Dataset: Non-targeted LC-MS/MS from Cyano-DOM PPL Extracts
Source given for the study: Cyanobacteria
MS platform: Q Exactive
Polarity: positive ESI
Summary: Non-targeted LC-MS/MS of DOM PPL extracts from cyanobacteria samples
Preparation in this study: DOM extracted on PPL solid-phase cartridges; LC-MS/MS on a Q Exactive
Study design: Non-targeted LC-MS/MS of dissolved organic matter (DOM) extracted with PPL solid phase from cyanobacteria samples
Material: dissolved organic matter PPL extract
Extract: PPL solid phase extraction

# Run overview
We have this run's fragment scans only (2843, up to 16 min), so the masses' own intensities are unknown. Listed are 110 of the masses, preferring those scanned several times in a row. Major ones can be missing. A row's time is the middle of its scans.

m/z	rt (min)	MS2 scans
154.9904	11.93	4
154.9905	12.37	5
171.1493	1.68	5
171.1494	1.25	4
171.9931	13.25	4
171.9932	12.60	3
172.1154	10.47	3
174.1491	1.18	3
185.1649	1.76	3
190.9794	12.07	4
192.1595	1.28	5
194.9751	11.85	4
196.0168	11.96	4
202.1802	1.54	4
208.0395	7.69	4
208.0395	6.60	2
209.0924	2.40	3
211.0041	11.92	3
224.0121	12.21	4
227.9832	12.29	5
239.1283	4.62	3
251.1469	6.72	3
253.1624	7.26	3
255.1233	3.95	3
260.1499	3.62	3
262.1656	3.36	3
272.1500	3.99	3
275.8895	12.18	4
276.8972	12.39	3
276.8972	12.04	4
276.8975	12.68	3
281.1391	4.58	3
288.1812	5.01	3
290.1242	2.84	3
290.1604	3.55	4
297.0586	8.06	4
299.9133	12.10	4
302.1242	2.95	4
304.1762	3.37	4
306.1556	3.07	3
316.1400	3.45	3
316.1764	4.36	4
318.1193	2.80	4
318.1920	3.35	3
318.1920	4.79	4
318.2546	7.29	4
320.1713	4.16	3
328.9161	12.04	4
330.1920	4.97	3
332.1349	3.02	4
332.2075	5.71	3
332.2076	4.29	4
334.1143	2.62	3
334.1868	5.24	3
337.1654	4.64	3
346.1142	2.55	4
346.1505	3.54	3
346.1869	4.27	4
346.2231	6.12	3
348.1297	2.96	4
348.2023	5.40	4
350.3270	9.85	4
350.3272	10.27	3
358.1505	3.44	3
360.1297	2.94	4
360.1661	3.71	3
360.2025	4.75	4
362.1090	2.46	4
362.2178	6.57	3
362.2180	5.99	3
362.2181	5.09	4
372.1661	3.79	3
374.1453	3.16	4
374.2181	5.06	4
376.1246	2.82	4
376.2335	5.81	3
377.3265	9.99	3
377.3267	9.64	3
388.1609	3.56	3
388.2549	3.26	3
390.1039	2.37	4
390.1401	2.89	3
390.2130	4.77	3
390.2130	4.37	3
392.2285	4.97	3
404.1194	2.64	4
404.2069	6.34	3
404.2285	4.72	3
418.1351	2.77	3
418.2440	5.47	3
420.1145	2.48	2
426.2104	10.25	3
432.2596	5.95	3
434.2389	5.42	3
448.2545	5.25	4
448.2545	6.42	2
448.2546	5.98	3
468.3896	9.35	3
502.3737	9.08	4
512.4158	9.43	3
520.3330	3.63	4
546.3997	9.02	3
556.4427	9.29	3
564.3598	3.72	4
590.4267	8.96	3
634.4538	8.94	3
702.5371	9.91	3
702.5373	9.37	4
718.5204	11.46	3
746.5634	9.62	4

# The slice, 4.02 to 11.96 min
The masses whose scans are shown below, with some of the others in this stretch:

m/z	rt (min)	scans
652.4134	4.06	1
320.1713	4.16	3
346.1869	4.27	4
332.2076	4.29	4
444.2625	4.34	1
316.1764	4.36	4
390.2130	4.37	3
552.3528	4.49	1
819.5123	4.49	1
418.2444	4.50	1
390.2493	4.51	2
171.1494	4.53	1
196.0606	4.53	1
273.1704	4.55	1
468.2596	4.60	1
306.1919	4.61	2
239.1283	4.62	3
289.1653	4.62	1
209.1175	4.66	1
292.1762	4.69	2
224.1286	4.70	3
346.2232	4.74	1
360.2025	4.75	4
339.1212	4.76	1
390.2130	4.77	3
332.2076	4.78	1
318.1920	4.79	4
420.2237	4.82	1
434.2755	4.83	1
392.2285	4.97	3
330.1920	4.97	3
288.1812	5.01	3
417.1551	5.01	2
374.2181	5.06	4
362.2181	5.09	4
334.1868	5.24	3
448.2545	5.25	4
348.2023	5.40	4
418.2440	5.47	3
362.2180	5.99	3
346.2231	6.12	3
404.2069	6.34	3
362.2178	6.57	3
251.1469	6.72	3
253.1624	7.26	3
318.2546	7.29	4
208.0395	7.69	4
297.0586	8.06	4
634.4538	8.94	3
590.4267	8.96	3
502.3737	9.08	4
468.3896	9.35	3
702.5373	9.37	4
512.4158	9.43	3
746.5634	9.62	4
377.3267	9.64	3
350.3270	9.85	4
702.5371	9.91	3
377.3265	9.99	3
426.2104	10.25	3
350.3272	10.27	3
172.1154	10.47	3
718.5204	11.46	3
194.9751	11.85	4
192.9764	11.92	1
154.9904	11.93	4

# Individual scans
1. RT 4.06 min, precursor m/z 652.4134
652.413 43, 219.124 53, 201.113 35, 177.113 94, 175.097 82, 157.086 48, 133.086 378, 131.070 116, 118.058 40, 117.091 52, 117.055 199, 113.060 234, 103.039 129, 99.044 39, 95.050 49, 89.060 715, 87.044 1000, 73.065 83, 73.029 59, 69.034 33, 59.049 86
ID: [M+NH4]+ of C28H58O15; best candidate, uncertain: HO-PEG14-OH, OCCOCCOCCOCCOCCOCCOCCOCCOCCOCCOCCOCCOCCOCCO. Class: Organooxygen compounds.
Chance of each structure for C28H58O15 [M+NH4]+: HO-PEG14-OH, OCCOCCOCCOCCOCCOCCOCCOCCOCCOCCOCCOCCOCCOCCO: 67%; none of these: 33%
Peak formulas, by exact mass: 59.049 = C3H7O+; 73.029 = C3H5O2+; 73.065 = C4H9O+; 87.044 = C4H7O2+; 89.060 = C4H9O2+; 95.050 = C6H7O+; 103.039 = C4H7O3+; 113.060 = C6H9O2+; 117.055 = C5H9O3+; 117.091 = C6H13O2+; 131.070 = C6H11O3+; 133.086 = C6H13O3+; 157.086 = C8H13O3+; 175.097 = C8H15O4+; 177.113 = C8H17O4+; 219.124 = C10H19O5+; 652.413 = C28H62NO15+ precursor

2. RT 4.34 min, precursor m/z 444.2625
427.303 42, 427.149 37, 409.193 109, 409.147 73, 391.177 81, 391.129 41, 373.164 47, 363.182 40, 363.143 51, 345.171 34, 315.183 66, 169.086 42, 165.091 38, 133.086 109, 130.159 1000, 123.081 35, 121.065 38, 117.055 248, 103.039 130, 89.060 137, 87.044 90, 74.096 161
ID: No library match. Formula: undetermined. Fragments with one fitting formula: 133.086 C6H13O3+, 130.159 C8H20N+, 117.055 C5H9O3+, 103.039 C4H7O3+, 89.060 C4H9O2+, 87.044 C4H7O2+, 74.096 C4H12N+.

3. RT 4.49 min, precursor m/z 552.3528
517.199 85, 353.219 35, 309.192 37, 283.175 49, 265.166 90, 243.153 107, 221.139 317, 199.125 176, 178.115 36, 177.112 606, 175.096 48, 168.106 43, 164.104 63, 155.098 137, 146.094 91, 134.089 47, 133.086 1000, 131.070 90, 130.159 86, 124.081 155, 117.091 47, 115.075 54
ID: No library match. Formula: undetermined. Fragments with one fitting formula: 133.086 C6H13O3+, 130.159 C8H20N+.

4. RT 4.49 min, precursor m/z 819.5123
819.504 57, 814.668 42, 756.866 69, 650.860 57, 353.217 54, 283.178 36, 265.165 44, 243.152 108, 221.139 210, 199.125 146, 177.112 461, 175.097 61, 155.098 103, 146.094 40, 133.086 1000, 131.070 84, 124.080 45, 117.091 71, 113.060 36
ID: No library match. Formula: undetermined. Fragments with one fitting formula: 133.086 C6H13O3+, 131.070 C6H11O3+, 117.091 C6H13O2+.

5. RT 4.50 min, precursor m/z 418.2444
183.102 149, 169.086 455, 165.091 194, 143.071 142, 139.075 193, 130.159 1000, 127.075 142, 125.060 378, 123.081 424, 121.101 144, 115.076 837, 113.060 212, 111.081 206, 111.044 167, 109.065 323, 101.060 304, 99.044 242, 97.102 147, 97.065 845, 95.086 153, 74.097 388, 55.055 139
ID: Tentative composition C20H36NO8+.
Peak formulas, by exact mass: 55.055 = C4H7+; 95.086 = C7H11+; 97.065 = C6H9O+; 97.102 = C7H13+; 99.044 = C5H7O2+; 101.060 = C5H9O2+; 109.065 = C7H9O+; 111.044 = C6H7O2+; 111.081 = C7H11O+; 113.060 = C6H9O2+; 115.076 = C6H11O2+; 121.101 = C9H13+; 123.081 = C8H11O+; 125.060 = C7H9O2+; 127.075 = C7H11O2+; 139.075 = C8H11O2+; 143.071 = C7H11O3+; 165.091 = C10H13O2+; 169.086 = C9H13O3+; 183.102 = C10H15O3+

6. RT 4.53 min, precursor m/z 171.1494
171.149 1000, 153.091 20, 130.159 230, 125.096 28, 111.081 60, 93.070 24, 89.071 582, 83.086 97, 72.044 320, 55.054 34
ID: [M+H]+ of C9H18N2O; best candidate, uncertain: 3-Cyclohexyl-1,1-dimethylurea, CN(C)C(=O)NC1CCCCC1.
Chance of each structure for C9H18N2O [M+H]+: 3-Cyclohexyl-1,1-dimethylurea, CN(C)C(=O)NC1CCCCC1: 53%; none of these: 47%
Peak formulas, by exact mass: 55.054 = C4H7+; 72.044 = C3H6NO+ loss of C6H13N; 83.086 = C6H11+ loss of C3H8N2O; 89.071 = C3H9N2O+ loss of C6H10; 93.070 = C7H9+; 111.081 = C7H11O+ loss of C2H8N2; 125.096 = C8H13O+ loss of CH6N2; 171.149 = C9H19N2O+ precursor

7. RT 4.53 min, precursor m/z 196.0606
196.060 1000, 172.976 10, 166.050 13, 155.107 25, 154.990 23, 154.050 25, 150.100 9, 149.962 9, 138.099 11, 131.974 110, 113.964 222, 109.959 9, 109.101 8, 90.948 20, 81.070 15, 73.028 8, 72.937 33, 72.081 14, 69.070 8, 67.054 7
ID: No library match. Formula: undetermined. Precursor loses C2H2O to 154.050. Fragments with one fitting formula: 154.050 C7H8NO3+, 81.070 C6H9+.

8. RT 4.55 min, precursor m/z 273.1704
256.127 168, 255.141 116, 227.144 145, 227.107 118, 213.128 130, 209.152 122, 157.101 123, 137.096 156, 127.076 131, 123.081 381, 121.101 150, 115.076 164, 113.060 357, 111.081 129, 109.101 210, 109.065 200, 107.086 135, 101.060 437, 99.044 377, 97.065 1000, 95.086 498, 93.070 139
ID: Likely formula C14H24O5 ([M+H]+, ion C14H25O5+).
Peak formulas, by exact mass: 93.070 = C7H9+; 95.086 = C7H11+; 97.065 = C6H9O+; 99.044 = C5H7O2+; 101.060 = C5H9O2+; 107.086 = C8H11+; 109.065 = C7H9O+; 109.101 = C8H13+; 111.081 = C7H11O+; 113.060 = C6H9O2+; 115.076 = C6H11O2+; 121.101 = C9H13+; 123.081 = C8H11O+; 127.076 = C7H11O2+; 137.096 = C9H13O+; 157.101 = C12H13+

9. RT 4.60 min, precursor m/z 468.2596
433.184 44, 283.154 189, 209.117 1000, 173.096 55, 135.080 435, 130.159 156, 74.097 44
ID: Likely CC(C)(c1ccc(OCC(O)CO)cc1)c1ccc(OCC(O)COCC(O)CO)cc1 (C24H34O8, [M+NH4]+). Class: Benzene and substituted derivatives.
Chance of each structure for C24H34O8 [M+NH4]+: CC(C)(c1ccc(OCC(O)CO)cc1)c1ccc(OCC(O)COCC(O)CO)cc1: 74%; none of these: 26%
Peak formulas, by exact mass: 135.080 = C9H11O+; 173.096 = C12H13O+; 209.117 = C12H17O3+ (piece *C(C)(C)c1ccc(OCC(O)CO)cc1); 283.154 = C15H23O5+ (piece *C(C)(C)c1ccc(OCC(O)COCC(O)CO)cc1)

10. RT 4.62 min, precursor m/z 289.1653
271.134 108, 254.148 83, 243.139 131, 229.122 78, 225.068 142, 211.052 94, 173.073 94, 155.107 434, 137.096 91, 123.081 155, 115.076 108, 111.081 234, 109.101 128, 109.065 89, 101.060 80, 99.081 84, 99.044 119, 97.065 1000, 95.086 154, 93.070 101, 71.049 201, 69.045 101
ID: Tentative composition C14H25O6+.
Peak formulas, by exact mass: 71.049 = C4H7O+; 93.070 = C7H9+; 95.086 = C7H11+; 97.065 = C6H9O+; 99.044 = C5H7O2+; 99.081 = C6H11O+; 101.060 = C5H9O2+; 109.065 = C7H9O+; 109.101 = C8H13+; 111.081 = C7H11O+; 115.076 = C6H11O2+; 123.081 = C8H11O+; 137.096 = C9H13O+; 155.107 = C9H15O2+

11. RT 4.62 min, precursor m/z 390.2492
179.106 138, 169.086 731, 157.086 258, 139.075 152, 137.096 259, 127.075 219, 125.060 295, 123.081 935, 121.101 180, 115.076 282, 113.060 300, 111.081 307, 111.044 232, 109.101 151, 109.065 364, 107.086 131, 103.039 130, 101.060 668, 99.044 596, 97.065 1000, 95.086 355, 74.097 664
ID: Tentative composition C19H36NO7+.
Peak formulas, by exact mass: 95.086 = C7H11+; 97.065 = C6H9O+; 99.044 = C5H7O2+; 101.060 = C5H9O2+; 103.039 = C4H7O3+; 107.086 = C8H11+; 109.065 = C7H9O+; 109.101 = C8H13+; 111.044 = C6H7O2+; 111.081 = C7H11O+; 113.060 = C6H9O2+; 115.076 = C6H11O2+; 121.101 = C9H13+; 123.081 = C8H11O+; 125.060 = C7H9O2+; 127.075 = C7H11O2+; 137.096 = C9H13O+; 139.075 = C8H11O2+; 157.086 = C8H13O3+; 169.086 = C9H13O3+; 179.106 = C11H15O2+

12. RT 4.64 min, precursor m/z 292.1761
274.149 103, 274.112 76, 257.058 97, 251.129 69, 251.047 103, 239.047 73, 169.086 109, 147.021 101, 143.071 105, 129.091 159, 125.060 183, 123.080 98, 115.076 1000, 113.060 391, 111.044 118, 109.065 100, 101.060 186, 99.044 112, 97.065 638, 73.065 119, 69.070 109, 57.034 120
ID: Likely formula C13H22O6 ([M+NH4]+, ion C13H26NO6+).
Peak formulas, by exact mass: 57.034 = C3H5O+; 69.070 = C5H9+; 73.065 = C4H9O+; 97.065 = C6H9O+; 99.044 = C5H7O2+; 101.060 = C5H9O2+; 109.065 = C7H9O+; 111.044 = C6H7O2+; 113.060 = C6H9O2+; 115.076 = C6H11O2+; 123.080 = C8H11O+; 125.060 = C7H9O2+; 129.091 = C7H13O2+; 143.071 = C7H11O3+

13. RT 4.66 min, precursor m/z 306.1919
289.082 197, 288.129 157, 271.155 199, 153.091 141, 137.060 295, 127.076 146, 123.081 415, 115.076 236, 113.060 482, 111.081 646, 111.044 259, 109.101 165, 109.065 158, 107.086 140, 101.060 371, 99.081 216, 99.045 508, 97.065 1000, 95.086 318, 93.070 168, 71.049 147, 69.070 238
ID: Likely formula C14H24O6 ([M+NH4]+, ion C14H28NO6+).
Peak formulas, by exact mass: 69.070 = C5H9+; 71.049 = C4H7O+; 93.070 = C7H9+; 95.086 = C7H11+; 97.065 = C6H9O+; 99.045 = C5H7O2+; 99.081 = C6H11O+; 101.060 = C5H9O2+; 107.086 = C8H11+; 109.065 = C7H9O+; 109.101 = C8H13+; 111.044 = C6H7O2+; 111.081 = C7H11O+; 113.060 = C6H9O2+; 115.076 = C6H11O2+; 123.081 = C8H11O+; 127.076 = C7H11O2+; 137.060 = C8H9O2+; 153.091 = C9H13O2+; 271.155 = C14H23O5+ loss of H2O + NH3

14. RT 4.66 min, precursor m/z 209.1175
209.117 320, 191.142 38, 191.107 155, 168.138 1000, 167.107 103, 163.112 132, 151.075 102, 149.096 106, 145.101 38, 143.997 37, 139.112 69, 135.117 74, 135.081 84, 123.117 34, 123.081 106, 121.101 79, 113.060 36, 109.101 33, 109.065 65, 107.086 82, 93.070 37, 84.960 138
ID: The ion is C12H17O3+. Much of the strong signal is not assigned to this ion.

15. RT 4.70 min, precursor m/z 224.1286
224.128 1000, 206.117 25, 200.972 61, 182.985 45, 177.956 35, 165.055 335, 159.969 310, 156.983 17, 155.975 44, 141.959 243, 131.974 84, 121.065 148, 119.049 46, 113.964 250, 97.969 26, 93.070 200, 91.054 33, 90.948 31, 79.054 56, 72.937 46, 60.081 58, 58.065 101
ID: The ion is C12H18NO3+. This scan alone may not settle the call.

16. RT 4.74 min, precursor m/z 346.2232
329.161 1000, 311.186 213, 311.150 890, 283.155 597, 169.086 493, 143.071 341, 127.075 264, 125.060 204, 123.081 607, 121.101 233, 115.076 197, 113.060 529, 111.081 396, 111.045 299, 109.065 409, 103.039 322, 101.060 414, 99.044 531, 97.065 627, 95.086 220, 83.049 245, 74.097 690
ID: Tentative composition C17H32NO6+. This scan alone may not settle the call.
Peak formulas, by exact mass: 83.049 = C5H7O+; 95.086 = C7H11+; 97.065 = C6H9O+; 99.044 = C5H7O2+; 101.060 = C5H9O2+; 103.039 = C4H7O3+; 109.065 = C7H9O+; 111.045 = C6H7O2+; 111.081 = C7H11O+; 113.060 = C6H9O2+; 115.076 = C6H11O2+; 121.101 = C9H13+; 123.081 = C8H11O+; 125.060 = C7H9O2+; 127.075 = C7H11O2+; 143.071 = C7H11O3+; 169.086 = C9H13O3+; 283.155 = C15H23O5+; 311.186 = C17H27O5+ loss of H2O + NH3

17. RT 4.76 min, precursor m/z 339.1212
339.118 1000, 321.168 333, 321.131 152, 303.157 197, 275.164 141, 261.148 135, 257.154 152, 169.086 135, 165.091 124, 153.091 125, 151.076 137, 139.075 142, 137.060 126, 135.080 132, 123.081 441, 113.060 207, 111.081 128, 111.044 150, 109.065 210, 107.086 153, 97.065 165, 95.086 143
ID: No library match. Formula: undetermined. Fragments with one fitting formula: 169.086 C9H13O3+, 135.080 C9H11O+, 123.081 C8H11O+, 113.060 C6H9O2+, 111.081 C7H11O+, 111.044 C6H7O2+, 109.065 C7H9O+, 107.086 C8H11+, 97.065 C6H9O+, 95.086 C7H11+.

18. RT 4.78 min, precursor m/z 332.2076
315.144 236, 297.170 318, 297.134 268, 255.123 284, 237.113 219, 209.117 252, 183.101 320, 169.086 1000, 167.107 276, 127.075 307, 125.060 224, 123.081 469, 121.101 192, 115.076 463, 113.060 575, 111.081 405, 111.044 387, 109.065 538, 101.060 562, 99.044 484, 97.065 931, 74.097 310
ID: The ion is C16H30NO6+. This scan alone may not settle the call.
Peak formulas, by exact mass: 97.065 = C6H9O+; 99.044 = C5H7O2+; 101.060 = C5H9O2+; 109.065 = C7H9O+; 111.044 = C6H7O2+; 111.081 = C7H11O+; 113.060 = C6H9O2+; 115.076 = C6H11O2+; 121.101 = C9H13+; 123.081 = C8H11O+; 125.060 = C7H9O2+; 127.075 = C7H11O2+; 167.107 = C10H15O2+; 169.086 = C9H13O3+; 183.101 = C10H15O3+; 237.113 = C13H17O4+; 255.123 = C13H19O5+; 297.170 = C16H25O5+ loss of H2O + NH3

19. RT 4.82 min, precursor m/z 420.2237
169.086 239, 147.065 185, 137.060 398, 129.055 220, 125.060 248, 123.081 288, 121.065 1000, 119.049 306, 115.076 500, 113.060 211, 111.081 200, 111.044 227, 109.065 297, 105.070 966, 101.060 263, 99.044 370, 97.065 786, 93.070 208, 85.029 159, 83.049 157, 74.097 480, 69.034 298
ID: Tentative composition C19H34NO9+.
Peak formulas, by exact mass: 69.034 = C4H5O+; 83.049 = C5H7O+; 85.029 = C4H5O2+; 93.070 = C7H9+; 97.065 = C6H9O+; 99.044 = C5H7O2+; 101.060 = C5H9O2+; 105.070 = C8H9+; 109.065 = C7H9O+; 111.044 = C6H7O2+; 111.081 = C7H11O+; 113.060 = C6H9O2+; 115.076 = C6H11O2+; 119.049 = C8H7O+; 121.065 = C8H9O+; 123.081 = C8H11O+; 125.060 = C7H9O2+; 129.055 = C6H9O3+; 137.060 = C8H9O2+; 147.065 = C6H11O4+; 169.086 = C9H13O3+

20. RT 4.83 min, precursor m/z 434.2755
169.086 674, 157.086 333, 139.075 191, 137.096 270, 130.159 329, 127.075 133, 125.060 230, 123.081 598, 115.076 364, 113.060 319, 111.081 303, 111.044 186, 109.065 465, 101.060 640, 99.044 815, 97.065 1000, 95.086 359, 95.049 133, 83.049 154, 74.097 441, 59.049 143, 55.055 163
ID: Tentative composition C21H40NO8+.
Peak formulas, by exact mass: 55.055 = C4H7+; 59.049 = C3H7O+; 83.049 = C5H7O+; 95.049 = C6H7O+; 95.086 = C7H11+; 97.065 = C6H9O+; 99.044 = C5H7O2+; 101.060 = C5H9O2+; 109.065 = C7H9O+; 111.044 = C6H7O2+; 111.081 = C7H11O+; 113.060 = C6H9O2+; 115.076 = C6H11O2+; 123.081 = C8H11O+; 125.060 = C7H9O2+; 127.075 = C7H11O2+; 137.096 = C9H13O+; 139.075 = C8H11O2+; 157.086 = C8H13O3+; 169.086 = C9H13O3+

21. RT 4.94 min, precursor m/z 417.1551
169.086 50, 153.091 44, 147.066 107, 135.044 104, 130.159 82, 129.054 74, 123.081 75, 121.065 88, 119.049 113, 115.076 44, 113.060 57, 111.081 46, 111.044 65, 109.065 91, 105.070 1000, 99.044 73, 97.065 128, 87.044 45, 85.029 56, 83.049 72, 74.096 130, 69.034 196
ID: Likely formula C22H24O8 ([M+H]+, ion C22H25O8+).
Peak formulas, by exact mass: 69.034 = C4H5O+; 83.049 = C5H7O+; 85.029 = C4H5O2+; 87.044 = C4H7O2+; 97.065 = C6H9O+; 99.044 = C5H7O2+; 105.070 = C8H9+; 109.065 = C7H9O+; 111.044 = C6H7O2+; 111.081 = C7H11O+; 113.060 = C6H9O2+; 115.076 = C6H11O2+; 119.049 = C8H7O+; 121.065 = C8H9O+; 123.081 = C8H11O+; 129.054 = C6H9O3+; 135.044 = C8H7O2+; 147.066 = C6H11O4+; 153.091 = C9H13O2+; 169.086 = C9H13O3+

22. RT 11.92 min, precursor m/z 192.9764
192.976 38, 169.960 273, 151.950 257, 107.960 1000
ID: Reads as inorganic or metal-containing ion.

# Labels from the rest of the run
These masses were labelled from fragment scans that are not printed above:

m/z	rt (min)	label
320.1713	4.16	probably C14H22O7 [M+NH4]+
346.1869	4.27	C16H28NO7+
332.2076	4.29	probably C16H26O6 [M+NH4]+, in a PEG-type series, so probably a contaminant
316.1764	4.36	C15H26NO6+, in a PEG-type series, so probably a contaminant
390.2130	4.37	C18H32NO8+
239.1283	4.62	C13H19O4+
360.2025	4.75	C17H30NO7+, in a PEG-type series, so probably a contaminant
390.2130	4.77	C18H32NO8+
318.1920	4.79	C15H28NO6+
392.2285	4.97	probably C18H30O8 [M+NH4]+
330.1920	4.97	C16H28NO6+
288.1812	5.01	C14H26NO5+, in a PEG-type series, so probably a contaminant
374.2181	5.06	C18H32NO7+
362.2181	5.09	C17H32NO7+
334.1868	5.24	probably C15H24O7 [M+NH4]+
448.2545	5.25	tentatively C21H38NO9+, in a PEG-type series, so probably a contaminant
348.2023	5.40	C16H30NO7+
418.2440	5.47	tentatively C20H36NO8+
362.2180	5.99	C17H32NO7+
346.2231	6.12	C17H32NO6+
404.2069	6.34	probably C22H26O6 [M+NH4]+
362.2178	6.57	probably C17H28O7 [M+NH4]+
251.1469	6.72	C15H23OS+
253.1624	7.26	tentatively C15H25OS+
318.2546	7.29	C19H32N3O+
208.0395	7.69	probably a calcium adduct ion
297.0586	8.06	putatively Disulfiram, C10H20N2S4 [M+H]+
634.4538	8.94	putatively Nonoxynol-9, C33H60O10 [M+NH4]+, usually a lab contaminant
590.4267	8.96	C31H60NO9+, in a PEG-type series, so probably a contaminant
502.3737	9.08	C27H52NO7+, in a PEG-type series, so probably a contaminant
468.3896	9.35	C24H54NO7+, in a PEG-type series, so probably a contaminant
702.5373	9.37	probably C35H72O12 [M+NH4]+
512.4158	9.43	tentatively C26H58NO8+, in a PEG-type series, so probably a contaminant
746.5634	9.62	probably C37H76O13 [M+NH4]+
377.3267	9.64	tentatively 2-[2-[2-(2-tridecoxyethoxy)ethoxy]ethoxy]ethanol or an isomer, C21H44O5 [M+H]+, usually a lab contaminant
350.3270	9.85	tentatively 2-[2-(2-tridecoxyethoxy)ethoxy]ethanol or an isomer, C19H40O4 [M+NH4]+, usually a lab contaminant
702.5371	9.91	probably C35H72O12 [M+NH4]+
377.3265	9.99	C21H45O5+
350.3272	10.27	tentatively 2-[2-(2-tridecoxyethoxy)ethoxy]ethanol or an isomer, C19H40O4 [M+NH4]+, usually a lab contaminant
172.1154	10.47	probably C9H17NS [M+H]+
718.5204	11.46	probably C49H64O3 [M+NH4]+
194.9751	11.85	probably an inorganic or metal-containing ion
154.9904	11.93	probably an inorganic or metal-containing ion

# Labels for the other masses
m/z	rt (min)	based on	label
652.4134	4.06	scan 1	tentatively HO-PEG14-OH, C28H58O15 [M+NH4]+, usually a lab contaminant
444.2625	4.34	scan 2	unassigned
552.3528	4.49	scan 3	unassigned
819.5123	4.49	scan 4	unassigned
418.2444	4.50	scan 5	tentatively C20H36NO8+
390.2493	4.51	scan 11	tentatively C19H36NO7+
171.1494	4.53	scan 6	tentatively 3-Cyclohexyl-1,1-dimethylurea, C9H18N2O [M+H]+
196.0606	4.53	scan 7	unassigned
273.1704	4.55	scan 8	probably C14H24O5 [M+H]+
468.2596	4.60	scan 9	likely CC(C)(c1ccc(OCC(O)CO)cc1)c1ccc(OCC(O)COCC(O)CO)cc1, C24H34O8 [M+NH4]+, usually a lab contaminant
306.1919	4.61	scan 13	probably C14H24O6 [M+NH4]+
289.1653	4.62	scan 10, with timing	probably [M+H]+ of the molecule that gives 306.1919 (C14H24O6)
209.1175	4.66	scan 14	probably C12H17O3+ (the spectrum may be mixed)
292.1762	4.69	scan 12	probably C13H22O6 [M+NH4]+
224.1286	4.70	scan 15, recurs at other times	probably C12H18NO3+ (perhaps background, or a peak's tail)
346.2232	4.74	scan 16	tentatively C17H32NO6+
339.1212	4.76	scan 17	unassigned
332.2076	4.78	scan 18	probably C16H30NO6+, in a PEG-type series, so probably a contaminant
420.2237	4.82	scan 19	tentatively C19H34NO9+
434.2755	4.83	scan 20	tentatively C21H40NO8+
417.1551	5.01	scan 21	probably C22H24O8 [M+H]+
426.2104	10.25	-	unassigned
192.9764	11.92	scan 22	probably an inorganic or metal-containing ion

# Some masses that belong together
- At 4.61 min, 2 masses probably come from one molecule, C14H24O6: 306.1919 [M+NH4]+ and 289.1653 [M+H]+.